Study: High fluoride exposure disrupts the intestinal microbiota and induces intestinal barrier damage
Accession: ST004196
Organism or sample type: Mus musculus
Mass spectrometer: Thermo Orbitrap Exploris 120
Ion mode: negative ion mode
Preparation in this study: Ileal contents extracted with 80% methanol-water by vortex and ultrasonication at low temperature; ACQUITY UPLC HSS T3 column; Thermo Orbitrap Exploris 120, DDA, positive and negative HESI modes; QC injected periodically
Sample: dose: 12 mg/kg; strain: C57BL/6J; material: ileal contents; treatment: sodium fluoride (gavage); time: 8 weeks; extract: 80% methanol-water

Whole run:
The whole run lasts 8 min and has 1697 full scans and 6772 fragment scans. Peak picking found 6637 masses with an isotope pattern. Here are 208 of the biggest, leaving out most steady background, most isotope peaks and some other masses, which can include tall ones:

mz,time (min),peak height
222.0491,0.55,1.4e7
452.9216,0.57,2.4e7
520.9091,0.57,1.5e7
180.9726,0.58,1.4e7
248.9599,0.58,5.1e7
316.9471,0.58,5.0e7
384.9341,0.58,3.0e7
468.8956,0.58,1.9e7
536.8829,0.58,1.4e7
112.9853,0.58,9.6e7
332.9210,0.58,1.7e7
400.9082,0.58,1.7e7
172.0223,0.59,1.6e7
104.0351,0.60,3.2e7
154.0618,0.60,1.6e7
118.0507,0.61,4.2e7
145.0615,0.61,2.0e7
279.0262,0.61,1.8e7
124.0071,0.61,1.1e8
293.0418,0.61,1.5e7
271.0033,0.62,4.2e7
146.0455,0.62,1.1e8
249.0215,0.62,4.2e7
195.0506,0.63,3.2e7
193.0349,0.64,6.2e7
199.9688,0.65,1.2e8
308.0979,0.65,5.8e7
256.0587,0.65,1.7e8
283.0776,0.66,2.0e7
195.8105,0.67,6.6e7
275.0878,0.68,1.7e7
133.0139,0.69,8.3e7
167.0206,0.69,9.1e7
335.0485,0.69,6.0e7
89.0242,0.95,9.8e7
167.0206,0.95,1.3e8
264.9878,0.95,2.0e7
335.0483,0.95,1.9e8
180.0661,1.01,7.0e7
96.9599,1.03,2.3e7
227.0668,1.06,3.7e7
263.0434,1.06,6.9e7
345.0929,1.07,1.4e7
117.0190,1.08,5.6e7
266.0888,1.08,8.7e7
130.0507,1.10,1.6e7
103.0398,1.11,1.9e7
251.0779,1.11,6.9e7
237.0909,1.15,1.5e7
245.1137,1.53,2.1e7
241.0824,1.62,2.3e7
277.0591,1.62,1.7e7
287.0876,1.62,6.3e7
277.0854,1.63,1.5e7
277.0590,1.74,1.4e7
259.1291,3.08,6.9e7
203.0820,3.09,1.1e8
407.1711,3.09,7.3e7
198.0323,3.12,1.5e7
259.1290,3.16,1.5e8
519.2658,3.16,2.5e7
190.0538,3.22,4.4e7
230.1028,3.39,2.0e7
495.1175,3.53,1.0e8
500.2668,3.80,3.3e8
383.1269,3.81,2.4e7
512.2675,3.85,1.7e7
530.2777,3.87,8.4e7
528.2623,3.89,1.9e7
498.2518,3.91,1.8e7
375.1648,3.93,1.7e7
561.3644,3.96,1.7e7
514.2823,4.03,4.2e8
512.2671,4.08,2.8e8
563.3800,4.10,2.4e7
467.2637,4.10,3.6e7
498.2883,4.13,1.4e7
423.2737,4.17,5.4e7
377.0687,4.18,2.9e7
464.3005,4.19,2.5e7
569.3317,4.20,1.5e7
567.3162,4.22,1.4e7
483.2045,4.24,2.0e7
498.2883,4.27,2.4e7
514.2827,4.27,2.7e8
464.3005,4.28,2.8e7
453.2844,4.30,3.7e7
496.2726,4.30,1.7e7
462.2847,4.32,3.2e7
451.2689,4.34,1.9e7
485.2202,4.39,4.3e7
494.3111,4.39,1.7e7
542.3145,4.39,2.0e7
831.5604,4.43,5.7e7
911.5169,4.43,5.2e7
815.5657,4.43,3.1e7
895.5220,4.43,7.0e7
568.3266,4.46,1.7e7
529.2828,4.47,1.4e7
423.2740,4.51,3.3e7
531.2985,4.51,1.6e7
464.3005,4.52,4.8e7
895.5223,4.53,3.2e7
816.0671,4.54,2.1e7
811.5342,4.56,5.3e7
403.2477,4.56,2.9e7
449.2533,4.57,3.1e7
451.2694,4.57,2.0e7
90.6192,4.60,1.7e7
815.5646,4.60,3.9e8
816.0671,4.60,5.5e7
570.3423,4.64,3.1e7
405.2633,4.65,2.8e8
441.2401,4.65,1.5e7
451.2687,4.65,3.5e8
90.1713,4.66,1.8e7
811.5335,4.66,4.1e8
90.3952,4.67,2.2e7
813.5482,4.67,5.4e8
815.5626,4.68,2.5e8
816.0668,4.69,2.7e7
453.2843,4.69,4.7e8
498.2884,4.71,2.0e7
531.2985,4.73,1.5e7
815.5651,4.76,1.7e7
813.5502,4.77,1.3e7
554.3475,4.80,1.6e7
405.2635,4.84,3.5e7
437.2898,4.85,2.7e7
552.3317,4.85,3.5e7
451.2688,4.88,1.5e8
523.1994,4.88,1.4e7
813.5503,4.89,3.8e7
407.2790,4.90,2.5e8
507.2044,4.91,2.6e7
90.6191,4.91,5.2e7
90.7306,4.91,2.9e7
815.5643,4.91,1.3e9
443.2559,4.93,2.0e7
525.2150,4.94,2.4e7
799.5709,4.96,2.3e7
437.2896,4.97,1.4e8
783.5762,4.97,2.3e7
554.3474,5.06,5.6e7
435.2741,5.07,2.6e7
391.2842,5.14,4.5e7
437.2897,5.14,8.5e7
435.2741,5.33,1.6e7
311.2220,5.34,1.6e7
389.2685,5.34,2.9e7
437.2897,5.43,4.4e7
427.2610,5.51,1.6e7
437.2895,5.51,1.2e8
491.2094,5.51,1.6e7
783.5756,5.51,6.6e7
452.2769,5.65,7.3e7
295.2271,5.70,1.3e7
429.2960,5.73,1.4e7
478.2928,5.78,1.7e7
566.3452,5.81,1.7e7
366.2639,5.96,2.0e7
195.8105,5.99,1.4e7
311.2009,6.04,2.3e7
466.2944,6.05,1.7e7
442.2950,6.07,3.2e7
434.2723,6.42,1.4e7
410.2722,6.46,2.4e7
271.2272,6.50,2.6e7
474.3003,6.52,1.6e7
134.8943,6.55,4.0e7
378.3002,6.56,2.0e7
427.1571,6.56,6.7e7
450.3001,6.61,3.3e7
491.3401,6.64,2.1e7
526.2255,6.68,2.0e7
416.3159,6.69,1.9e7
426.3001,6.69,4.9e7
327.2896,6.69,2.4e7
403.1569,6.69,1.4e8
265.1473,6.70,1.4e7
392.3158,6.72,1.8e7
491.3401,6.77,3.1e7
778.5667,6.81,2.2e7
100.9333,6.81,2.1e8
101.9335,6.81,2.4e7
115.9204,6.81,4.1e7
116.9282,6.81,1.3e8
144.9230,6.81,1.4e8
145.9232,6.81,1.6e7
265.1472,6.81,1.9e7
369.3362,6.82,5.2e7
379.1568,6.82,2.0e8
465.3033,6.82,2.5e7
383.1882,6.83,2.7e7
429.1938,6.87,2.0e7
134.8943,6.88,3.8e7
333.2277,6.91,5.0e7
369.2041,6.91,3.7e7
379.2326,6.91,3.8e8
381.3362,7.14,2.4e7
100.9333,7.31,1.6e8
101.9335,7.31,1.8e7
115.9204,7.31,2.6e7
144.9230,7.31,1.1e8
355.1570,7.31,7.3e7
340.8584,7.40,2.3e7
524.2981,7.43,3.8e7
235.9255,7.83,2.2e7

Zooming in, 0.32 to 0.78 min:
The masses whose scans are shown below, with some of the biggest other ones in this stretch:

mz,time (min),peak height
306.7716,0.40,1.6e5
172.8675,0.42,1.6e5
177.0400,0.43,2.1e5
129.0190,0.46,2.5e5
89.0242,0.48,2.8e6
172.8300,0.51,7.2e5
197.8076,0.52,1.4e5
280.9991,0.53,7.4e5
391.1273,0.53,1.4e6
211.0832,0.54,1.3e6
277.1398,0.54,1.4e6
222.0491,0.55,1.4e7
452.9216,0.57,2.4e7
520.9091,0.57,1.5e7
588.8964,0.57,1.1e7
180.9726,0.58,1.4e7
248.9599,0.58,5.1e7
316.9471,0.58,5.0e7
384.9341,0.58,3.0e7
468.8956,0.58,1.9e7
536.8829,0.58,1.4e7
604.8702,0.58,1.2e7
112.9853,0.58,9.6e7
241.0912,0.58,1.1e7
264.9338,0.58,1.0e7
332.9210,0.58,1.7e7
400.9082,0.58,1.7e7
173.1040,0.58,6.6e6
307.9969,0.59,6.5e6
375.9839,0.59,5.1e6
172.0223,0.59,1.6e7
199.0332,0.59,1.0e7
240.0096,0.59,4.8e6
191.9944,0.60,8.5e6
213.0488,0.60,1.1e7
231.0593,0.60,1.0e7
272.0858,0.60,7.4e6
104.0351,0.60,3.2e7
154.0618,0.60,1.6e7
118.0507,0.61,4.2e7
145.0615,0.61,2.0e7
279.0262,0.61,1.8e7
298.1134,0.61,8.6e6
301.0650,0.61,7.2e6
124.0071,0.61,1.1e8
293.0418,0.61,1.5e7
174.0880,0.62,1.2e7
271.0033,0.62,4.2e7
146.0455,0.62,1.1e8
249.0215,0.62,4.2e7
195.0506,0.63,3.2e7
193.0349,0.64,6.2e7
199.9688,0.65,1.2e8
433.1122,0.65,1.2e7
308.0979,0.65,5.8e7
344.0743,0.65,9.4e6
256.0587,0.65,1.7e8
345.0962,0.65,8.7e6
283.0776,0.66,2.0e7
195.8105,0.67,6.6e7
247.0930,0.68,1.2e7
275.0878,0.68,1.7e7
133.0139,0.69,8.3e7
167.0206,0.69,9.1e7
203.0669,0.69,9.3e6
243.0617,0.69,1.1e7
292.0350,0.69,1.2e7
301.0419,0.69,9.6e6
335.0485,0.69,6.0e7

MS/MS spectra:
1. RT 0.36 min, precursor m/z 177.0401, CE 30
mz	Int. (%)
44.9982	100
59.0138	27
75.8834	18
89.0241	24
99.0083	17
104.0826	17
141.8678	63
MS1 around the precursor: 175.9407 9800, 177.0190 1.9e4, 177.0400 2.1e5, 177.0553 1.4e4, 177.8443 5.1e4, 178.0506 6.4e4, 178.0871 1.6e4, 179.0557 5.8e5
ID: The ion is C6H9O6-. Confidence 1.00.
Peak formulas, by exact mass: 44.9982 CHO2- | 59.0138 C2H3O2- | 89.0241 C3H5O3- loss of C3H4O3 | 99.0083 C4H3O3- loss of C2H6O3

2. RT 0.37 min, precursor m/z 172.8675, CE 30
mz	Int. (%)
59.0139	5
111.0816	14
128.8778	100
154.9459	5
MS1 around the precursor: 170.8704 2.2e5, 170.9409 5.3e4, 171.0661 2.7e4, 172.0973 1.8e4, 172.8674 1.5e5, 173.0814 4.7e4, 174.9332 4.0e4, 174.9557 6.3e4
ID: Reads as inorganic or metal-containing ion. Confidence 0.80.

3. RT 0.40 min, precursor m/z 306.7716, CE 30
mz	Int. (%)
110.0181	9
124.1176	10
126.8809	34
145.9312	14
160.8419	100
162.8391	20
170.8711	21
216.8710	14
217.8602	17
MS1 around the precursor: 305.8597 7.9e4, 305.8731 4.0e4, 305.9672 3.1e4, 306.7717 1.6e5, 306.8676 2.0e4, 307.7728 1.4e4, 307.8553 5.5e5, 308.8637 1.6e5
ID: Reads as inorganic or metal-containing ion. Confidence 0.80.

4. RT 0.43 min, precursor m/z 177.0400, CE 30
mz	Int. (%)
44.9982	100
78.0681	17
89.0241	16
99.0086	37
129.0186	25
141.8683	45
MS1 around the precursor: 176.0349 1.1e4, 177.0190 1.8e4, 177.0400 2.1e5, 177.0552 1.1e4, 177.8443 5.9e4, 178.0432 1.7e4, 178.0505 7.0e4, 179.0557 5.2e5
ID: The ion is C6H9O6-. Confidence 1.00.
Peak formulas, by exact mass: 44.9982 CHO2- | 89.0241 C3H5O3- loss of C3H4O3 | 99.0086 C4H3O3- loss of C2H6O3 | 129.0186 C5H5O4- loss of CH4O2

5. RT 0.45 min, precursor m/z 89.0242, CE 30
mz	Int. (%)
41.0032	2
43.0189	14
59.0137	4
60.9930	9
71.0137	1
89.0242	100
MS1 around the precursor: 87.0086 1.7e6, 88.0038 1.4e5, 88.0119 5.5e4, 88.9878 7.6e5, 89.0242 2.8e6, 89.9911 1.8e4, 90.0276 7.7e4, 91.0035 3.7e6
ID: The ion is C3H5O3-. Possibly formed in the source. Confidence 1.00.
Peak formulas, by exact mass: 41.0032 C2HO- loss of CH4O2 | 43.0189 C2H3O- loss of CH2O2 | 59.0137 C2H3O2- loss of CH2O | 60.9930 CHO3- loss of C2H4 | 71.0137 C3H3O2- loss of H2O | 89.0242 C3H5O3- (precursor)

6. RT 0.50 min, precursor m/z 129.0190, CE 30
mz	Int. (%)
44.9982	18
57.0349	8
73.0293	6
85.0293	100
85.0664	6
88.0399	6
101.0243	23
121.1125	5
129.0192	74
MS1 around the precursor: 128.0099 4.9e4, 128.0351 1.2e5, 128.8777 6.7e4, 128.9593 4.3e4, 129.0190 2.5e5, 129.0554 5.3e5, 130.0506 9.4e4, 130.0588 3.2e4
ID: C5H5O4-; most likely C5H6O4 as [M-H]-. No structure assigned. Confidence 0.96.
Chance of each structure for C5H6O4 [M-H]-: Citraconic acid, CC(=CC(=O)O)C(=O)O (20%) | 2-methyl-3,4-dioxobutanoic acid, CC(C(=O)O)C(=O)C=O (7%) | O=C1CCC(C(=O)O)O1 (4%) | 2,5-dioxopentanoic acid, O=CCCC(=O)C(=O)O (4%) | something else (65%)
Peak formulas, by exact mass: 44.9982 CHO2- loss of C4H4O2 | 57.0349 C3H5O- loss of C2O3 | 73.0293 C3H5O2- loss of C2O2 | 85.0293 C4H5O2- loss of CO2 | 101.0243 C4H5O3- loss of CO | 129.0192 C5H5O4- (precursor)

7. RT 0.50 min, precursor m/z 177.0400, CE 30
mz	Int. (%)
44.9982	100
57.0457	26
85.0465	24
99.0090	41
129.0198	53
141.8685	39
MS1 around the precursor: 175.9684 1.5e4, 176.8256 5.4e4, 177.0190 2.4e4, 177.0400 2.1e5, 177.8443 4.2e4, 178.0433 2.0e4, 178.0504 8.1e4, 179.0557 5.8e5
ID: The ion is C6H9O6-. Confidence 1.00.
Peak formulas, by exact mass: 44.9982 CHO2- | 99.0090 C4H3O3- loss of C2H6O3 | 129.0198 C5H5O4- loss of CH4O2

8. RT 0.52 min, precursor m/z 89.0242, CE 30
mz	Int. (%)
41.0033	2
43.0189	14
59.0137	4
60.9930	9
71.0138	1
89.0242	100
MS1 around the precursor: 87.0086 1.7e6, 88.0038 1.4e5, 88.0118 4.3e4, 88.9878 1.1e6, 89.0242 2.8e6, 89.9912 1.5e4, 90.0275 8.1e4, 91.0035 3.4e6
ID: The ion is C3H5O3-. Possibly formed in the source. Confidence 1.00.
Peak formulas, by exact mass: 41.0033 C2HO- loss of CH4O2 | 43.0189 C2H3O- loss of CH2O2 | 59.0137 C2H3O2- loss of CH2O | 60.9930 CHO3- loss of C2H4 | 71.0138 C3H3O2- loss of H2O | 89.0242 C3H5O3- (precursor)

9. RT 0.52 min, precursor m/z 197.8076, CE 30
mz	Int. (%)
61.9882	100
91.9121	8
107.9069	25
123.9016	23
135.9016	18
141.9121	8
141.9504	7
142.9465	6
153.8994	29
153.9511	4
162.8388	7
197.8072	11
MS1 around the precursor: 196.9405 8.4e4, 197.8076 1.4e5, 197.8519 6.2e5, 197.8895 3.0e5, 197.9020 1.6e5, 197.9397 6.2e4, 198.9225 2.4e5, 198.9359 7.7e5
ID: Reads as inorganic or metal-containing ion. Confidence 0.80. The spectrum may be mixed.

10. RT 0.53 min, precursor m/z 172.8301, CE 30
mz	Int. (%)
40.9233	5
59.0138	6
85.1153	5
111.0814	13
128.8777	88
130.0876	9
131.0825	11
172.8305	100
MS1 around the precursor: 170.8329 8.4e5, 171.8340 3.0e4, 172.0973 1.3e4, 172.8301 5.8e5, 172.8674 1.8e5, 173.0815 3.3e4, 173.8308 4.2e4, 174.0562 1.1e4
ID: No confident formula. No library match.

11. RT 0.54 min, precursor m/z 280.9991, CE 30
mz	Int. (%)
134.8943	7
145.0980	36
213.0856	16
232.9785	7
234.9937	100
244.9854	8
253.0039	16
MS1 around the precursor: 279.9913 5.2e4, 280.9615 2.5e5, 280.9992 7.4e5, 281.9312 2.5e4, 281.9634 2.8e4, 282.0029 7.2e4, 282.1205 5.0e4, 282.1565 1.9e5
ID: Mass differences fit CO to 253.0039, CH2O2 to 234.9937. No confident formula. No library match.

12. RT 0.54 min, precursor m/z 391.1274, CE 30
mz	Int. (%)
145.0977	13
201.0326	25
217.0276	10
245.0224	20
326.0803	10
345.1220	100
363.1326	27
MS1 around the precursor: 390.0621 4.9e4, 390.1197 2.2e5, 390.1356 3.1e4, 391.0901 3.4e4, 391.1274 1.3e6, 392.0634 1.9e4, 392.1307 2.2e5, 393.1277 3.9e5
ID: Mass differences fit CO to 363.1326, CH2O2 to 345.1220. No confident formula. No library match.

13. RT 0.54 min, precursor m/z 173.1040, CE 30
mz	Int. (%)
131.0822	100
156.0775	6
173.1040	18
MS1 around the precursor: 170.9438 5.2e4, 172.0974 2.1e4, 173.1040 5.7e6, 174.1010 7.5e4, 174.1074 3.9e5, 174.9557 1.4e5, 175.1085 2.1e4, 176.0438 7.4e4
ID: Arginine, NC(N)=NCCCC(N)C(=O)O; C6H14N4O2, [M-H]-. No standard was run. Confidence 0.92.
Chance of each structure for C6H14N4O2 [M-H]-: Arginine, NC(N)=NCCCC(N)C(=O)O (92%) | something else (8%)
Peak formulas, by exact mass: 131.0822 C5H11N2O2- loss of CH2N2 | 156.0775 C6H10N3O2- loss of NH3 | 173.1040 C6H13N4O2- (precursor)

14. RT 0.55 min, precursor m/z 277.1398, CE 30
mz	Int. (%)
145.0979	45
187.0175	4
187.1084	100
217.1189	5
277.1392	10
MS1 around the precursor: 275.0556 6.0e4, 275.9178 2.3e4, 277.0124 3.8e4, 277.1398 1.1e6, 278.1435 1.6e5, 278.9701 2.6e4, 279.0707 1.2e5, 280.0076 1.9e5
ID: Best ion formula, uncertain: C11H21N2O6-. Confidence 0.88.
Peak formulas, by exact mass: 145.0979 C6H13N2O2- | 187.1084 C8H15N2O3- loss of C3H6O3 | 217.1189 C9H17N2O4- loss of C2H4O2 | 277.1392 C11H21N2O6- (precursor)

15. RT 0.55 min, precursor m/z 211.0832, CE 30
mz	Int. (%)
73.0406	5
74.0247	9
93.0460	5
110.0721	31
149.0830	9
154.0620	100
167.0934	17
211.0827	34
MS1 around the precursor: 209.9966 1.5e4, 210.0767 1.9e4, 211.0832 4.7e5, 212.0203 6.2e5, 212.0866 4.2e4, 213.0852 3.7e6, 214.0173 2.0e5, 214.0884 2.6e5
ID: Likely Gly-his, NCC(=O)NC(Cc1cnc[nH]1)C(=O)O or a close isomer (C8H12N4O3, [M-H]-). Confidence 0.75. Likely class: Carboxylic acids and derivatives.
Peak formulas, by exact mass: 73.0406 C2H5N2O- | 74.0247 C2H4NO2- | 93.0460 C5H5N2- | 110.0721 C5H8N3- | 149.0830 C7H9N4- loss of CH2O3 | 154.0620 C6H8N3O2- loss of C2H3NO | 167.0934 C7H11N4O- loss of CO2 | 211.0827 C8H11N4O3- (precursor)

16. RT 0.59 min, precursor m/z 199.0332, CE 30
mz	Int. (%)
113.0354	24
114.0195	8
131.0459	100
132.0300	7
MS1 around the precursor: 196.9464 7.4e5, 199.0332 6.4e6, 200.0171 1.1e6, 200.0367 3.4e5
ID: No confident formula. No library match.

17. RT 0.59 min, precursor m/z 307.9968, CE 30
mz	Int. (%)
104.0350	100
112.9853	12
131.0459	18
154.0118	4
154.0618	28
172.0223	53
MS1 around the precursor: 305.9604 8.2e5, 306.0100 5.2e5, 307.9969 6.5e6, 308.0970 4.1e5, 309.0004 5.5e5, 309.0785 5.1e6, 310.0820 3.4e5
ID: No confident formula. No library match.

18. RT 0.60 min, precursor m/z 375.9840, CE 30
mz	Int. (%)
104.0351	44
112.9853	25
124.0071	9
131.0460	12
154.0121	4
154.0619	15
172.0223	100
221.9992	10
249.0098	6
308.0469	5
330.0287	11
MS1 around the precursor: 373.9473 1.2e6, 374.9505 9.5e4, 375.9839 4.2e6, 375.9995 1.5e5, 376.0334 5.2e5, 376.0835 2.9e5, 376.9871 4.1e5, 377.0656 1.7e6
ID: No confident formula. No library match.

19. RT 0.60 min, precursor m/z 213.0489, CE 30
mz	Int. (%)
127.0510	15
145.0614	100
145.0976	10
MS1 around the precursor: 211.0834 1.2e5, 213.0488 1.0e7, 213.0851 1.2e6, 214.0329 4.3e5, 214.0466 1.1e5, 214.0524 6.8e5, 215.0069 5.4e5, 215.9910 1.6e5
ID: [M-H+HCOONa]- of C5H10N2O3, probably Glutamine, NC(=O)CCC(N)C(=O)O. Confidence 0.85. Likely class: Carboxylic acids and derivatives. Another ion of the same compound would help confirm this.
Peak formulas, by exact mass: 127.0510 C5H7N2O2- (*C(=O)C(N)CCC(N)=O) | 145.0614 C5H9N2O3- loss of CHNaO2

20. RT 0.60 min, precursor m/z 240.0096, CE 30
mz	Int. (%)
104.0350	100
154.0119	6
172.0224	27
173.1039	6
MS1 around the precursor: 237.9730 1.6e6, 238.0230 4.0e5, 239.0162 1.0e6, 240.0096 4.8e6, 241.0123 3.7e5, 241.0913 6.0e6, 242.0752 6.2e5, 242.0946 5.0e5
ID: Candidate ion formulas, none certain: C6H11NO5PS-, score 0.09. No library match.

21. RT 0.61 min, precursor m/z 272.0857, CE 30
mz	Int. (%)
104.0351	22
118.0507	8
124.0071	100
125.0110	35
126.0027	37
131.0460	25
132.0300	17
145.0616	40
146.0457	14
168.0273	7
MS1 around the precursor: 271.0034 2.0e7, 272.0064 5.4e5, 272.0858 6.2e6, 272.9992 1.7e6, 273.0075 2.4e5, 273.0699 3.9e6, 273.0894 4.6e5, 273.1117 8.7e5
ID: No confident formula. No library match.

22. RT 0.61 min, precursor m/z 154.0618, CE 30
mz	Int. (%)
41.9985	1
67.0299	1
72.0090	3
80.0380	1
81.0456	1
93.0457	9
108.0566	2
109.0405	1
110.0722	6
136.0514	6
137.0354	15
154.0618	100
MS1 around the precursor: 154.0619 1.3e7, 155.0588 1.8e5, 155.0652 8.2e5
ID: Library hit: histidine; C6H9N3O2; [M-H]-; NC(Cc1cnc[nH]1)C(=O)O.
Peak formulas, by exact mass: 41.9985 CNO- | 67.0299 C3H3N2- loss of C3H5NO2 | 72.0090 C2H2NO2- loss of C4H6N2 | 81.0456 C4H5N2- (*Cc1cnc[nH]1) | 93.0457 C5H5N2- loss of CH3NO2 | 108.0566 C5H6N3- loss of CH2O2 | 109.0405 C5H5N2O- loss of CH3NO | 110.0722 C5H8N3- loss of CO2 | 136.0514 C6H6N3O- loss of H2O | 137.0354 C6H5N2O2- loss of NH3 | 154.0618 C6H8N3O2- (precursor)

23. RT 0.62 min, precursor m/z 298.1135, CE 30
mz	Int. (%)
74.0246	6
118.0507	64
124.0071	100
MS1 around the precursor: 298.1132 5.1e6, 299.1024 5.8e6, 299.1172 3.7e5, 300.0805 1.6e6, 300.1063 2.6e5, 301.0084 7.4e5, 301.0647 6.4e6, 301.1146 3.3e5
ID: The ion is C10H20NO9-. This scan alone may not settle the call. Some main peaks are unassigned, so the spectrum may be mixed.

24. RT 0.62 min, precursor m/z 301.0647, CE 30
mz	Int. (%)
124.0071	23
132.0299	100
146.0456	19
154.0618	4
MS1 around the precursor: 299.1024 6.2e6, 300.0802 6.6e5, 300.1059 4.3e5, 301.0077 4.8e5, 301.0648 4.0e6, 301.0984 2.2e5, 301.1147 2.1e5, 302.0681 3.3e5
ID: C9H14N2NaO8-; most likely C8H14N2O6 as [M-H+HCOONa]-. No structure assigned. Confidence 0.92. Likely class: Carboxylic acids and derivatives. Another ion of the same compound would help confirm this.
Peak formulas, by exact mass: 132.0299 C4H6NO4- | 146.0456 C5H8NO4-

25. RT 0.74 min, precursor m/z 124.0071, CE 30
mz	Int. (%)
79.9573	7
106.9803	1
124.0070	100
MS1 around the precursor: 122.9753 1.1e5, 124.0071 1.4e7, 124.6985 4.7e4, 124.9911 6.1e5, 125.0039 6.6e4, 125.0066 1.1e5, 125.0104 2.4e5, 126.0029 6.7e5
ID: Taurine, NCCS(=O)(=O)O; C2H7NO3S, [M-H]-. No standard was run. Confidence 0.97.
Chance of each structure for C2H7NO3S [M-H]-: Taurine, NCCS(=O)(=O)O (97%) | something else (3%)
Peak formulas, by exact mass: 106.9803 C2H3O3S- loss of NH3 | 124.0070 C2H6NO3S- (precursor)

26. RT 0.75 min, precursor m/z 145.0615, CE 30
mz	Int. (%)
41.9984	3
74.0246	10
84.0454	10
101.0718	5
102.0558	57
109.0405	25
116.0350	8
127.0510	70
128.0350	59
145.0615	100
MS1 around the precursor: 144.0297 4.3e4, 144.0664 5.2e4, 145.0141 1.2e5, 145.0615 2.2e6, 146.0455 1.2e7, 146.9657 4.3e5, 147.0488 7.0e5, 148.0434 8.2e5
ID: Elutes with scan 19, and the two masses fit one molecule, C5H10N2O3, as [M-H+HCOONa]- there and [M-H]- here. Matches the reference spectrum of Glutamine. Formula C5H10N2O3, ion [M-H]-, structure NC(=O)CCC(N)C(=O)O.
Peak formulas, by exact mass: 74.0246 C2H4NO2- glycinate | 84.0454 C4H6NO- loss of CH3NO2 | 101.0718 C4H9N2O- loss of CO2 | 102.0558 C4H8NO2- loss of HNCO | 109.0405 C5H5N2O- loss of 2 H2O | 116.0350 C4H6NO3- loss of CH3N | 127.0510 C5H7N2O2- loss of H2O | 128.0350 C5H6NO3- loss of NH3 | 145.0615 C5H9N2O3- (precursor)

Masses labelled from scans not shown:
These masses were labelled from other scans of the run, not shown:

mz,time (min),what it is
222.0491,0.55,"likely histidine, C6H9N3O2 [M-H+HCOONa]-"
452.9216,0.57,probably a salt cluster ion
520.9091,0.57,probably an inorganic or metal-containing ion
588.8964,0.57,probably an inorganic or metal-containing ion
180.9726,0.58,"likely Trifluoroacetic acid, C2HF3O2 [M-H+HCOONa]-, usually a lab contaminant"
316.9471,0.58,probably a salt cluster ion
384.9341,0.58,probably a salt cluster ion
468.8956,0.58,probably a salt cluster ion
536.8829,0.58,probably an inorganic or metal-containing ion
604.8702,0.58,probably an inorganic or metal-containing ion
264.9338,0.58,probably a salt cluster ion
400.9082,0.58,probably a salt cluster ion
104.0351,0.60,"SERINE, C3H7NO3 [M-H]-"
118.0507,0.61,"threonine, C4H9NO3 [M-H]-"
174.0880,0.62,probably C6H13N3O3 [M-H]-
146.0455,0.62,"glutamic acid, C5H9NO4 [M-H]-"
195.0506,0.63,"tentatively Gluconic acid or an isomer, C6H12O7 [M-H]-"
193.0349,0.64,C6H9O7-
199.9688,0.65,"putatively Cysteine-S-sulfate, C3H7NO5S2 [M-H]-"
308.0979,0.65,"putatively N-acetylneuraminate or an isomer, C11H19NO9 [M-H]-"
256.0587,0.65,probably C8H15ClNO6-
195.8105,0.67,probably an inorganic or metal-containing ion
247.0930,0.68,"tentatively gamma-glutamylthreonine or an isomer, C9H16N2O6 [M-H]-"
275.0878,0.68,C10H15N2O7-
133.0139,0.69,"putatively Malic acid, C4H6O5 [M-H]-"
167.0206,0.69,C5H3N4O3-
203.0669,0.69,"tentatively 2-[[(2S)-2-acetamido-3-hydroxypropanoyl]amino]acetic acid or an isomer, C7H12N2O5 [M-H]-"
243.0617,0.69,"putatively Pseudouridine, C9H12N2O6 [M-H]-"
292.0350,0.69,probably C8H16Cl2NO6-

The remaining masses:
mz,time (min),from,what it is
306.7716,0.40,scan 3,probably an inorganic or metal-containing ion
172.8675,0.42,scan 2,probably an inorganic or metal-containing ion
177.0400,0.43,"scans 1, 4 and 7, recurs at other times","C6H9O6- (perhaps background, or a peak's tail)"
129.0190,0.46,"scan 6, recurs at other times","probably C5H6O4 [M-H]- (perhaps background, or a peak's tail)"
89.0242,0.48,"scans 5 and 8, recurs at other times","C3H5O3- (perhaps background, or a peak's tail)"
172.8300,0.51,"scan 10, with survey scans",probably an isotope peak of 170.8329
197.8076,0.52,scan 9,probably an inorganic or metal-containing ion
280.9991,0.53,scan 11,not assigned
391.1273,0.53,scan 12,not assigned
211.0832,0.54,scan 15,"likely Gly-his or an isomer, C8H12N4O3 [M-H]-"
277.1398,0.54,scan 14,tentatively C11H21N2O6-
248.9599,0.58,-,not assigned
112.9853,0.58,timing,"probably [M-H]- of the molecule that gives 180.9726 (likely Trifluoroacetic acid), usually a lab contaminant"
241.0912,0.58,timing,probably [M-H+HCOONa]- of the molecule that gives 173.1040 (Arginine)
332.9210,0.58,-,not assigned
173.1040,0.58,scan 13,"Arginine, C6H14N4O2 [M-H]-"
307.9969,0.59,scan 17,not assigned
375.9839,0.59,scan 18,not assigned
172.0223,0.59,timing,probably [M-H+HCOONa]- of the molecule that gives 104.0351 (SERINE)
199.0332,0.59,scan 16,not assigned
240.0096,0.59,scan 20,not assigned
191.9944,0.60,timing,probably [M-H+HCOONa]- of the molecule that gives 124.0071 (Taurine)
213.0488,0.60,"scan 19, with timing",probably [M-H+HCOONa]- of the molecule that gives 145.0615 (putatively Glutamine)
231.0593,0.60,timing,probably [2M+Na-2H]- of the molecule that gives 104.0351 (SERINE)
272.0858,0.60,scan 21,not assigned
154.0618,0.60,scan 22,"putatively histidine, C6H9N3O2 [M-H]-"
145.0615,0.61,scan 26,"putatively Glutamine, C5H10N2O3 [M-H]-"
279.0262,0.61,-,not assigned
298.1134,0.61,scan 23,probably C10H20NO9- (the spectrum may be mixed)
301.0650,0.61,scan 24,probably C8H14N2O6 [M-H+HCOONa]-
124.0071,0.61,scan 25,"Taurine, C2H7NO3S [M-H]-"
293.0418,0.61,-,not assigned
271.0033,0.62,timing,probably [2M+Na-2H]- of the molecule that gives 124.0071 (Taurine)
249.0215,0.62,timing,probably [2M-H]- of the molecule that gives 124.0071 (Taurine)
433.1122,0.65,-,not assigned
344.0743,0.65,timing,probably [M+Cl]- of the molecule that gives 308.0979 (putatively N-acetylneuraminate or an isomer)
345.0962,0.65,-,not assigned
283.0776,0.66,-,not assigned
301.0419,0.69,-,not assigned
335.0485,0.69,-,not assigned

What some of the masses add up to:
- At 0.58 min, 2 masses probably come from one molecule, likely Trifluoroacetic acid (C2HF3O2), usually a lab contaminant: 180.9726 [M-H+HCOONa]- and 112.9853 [M-H]-.
- At 0.58 min, 2 masses probably come from one molecule, Arginine (C6H14N4O2): 173.1040 [M-H]- and 241.0912 [M-H+HCOONa]-.
- At 0.60 min, 3 masses probably come from one molecule, SERINE (C3H7NO3): 104.0351 [M-H]-, 172.0223 [M-H+HCOONa]- and 231.0593 [2M+Na-2H]-.
- At 0.61 min, 2 masses probably come from one molecule, putatively Glutamine (C5H10N2O3): 145.0615 [M-H]- and 213.0488 [M-H+HCOONa]-.
- At 0.61 min, 4 masses probably come from one molecule, Taurine (C2H7NO3S): 124.0071 [M-H]-, 191.9944 [M-H+HCOONa]-, 249.0215 [2M-H]- and 271.0033 [2M+Na-2H]-.
- At 0.65 min, 2 masses probably come from one molecule, putatively N-acetylneuraminate or an isomer (C11H19NO9): 308.0979 [M-H]- and 344.0743 [M+Cl]-.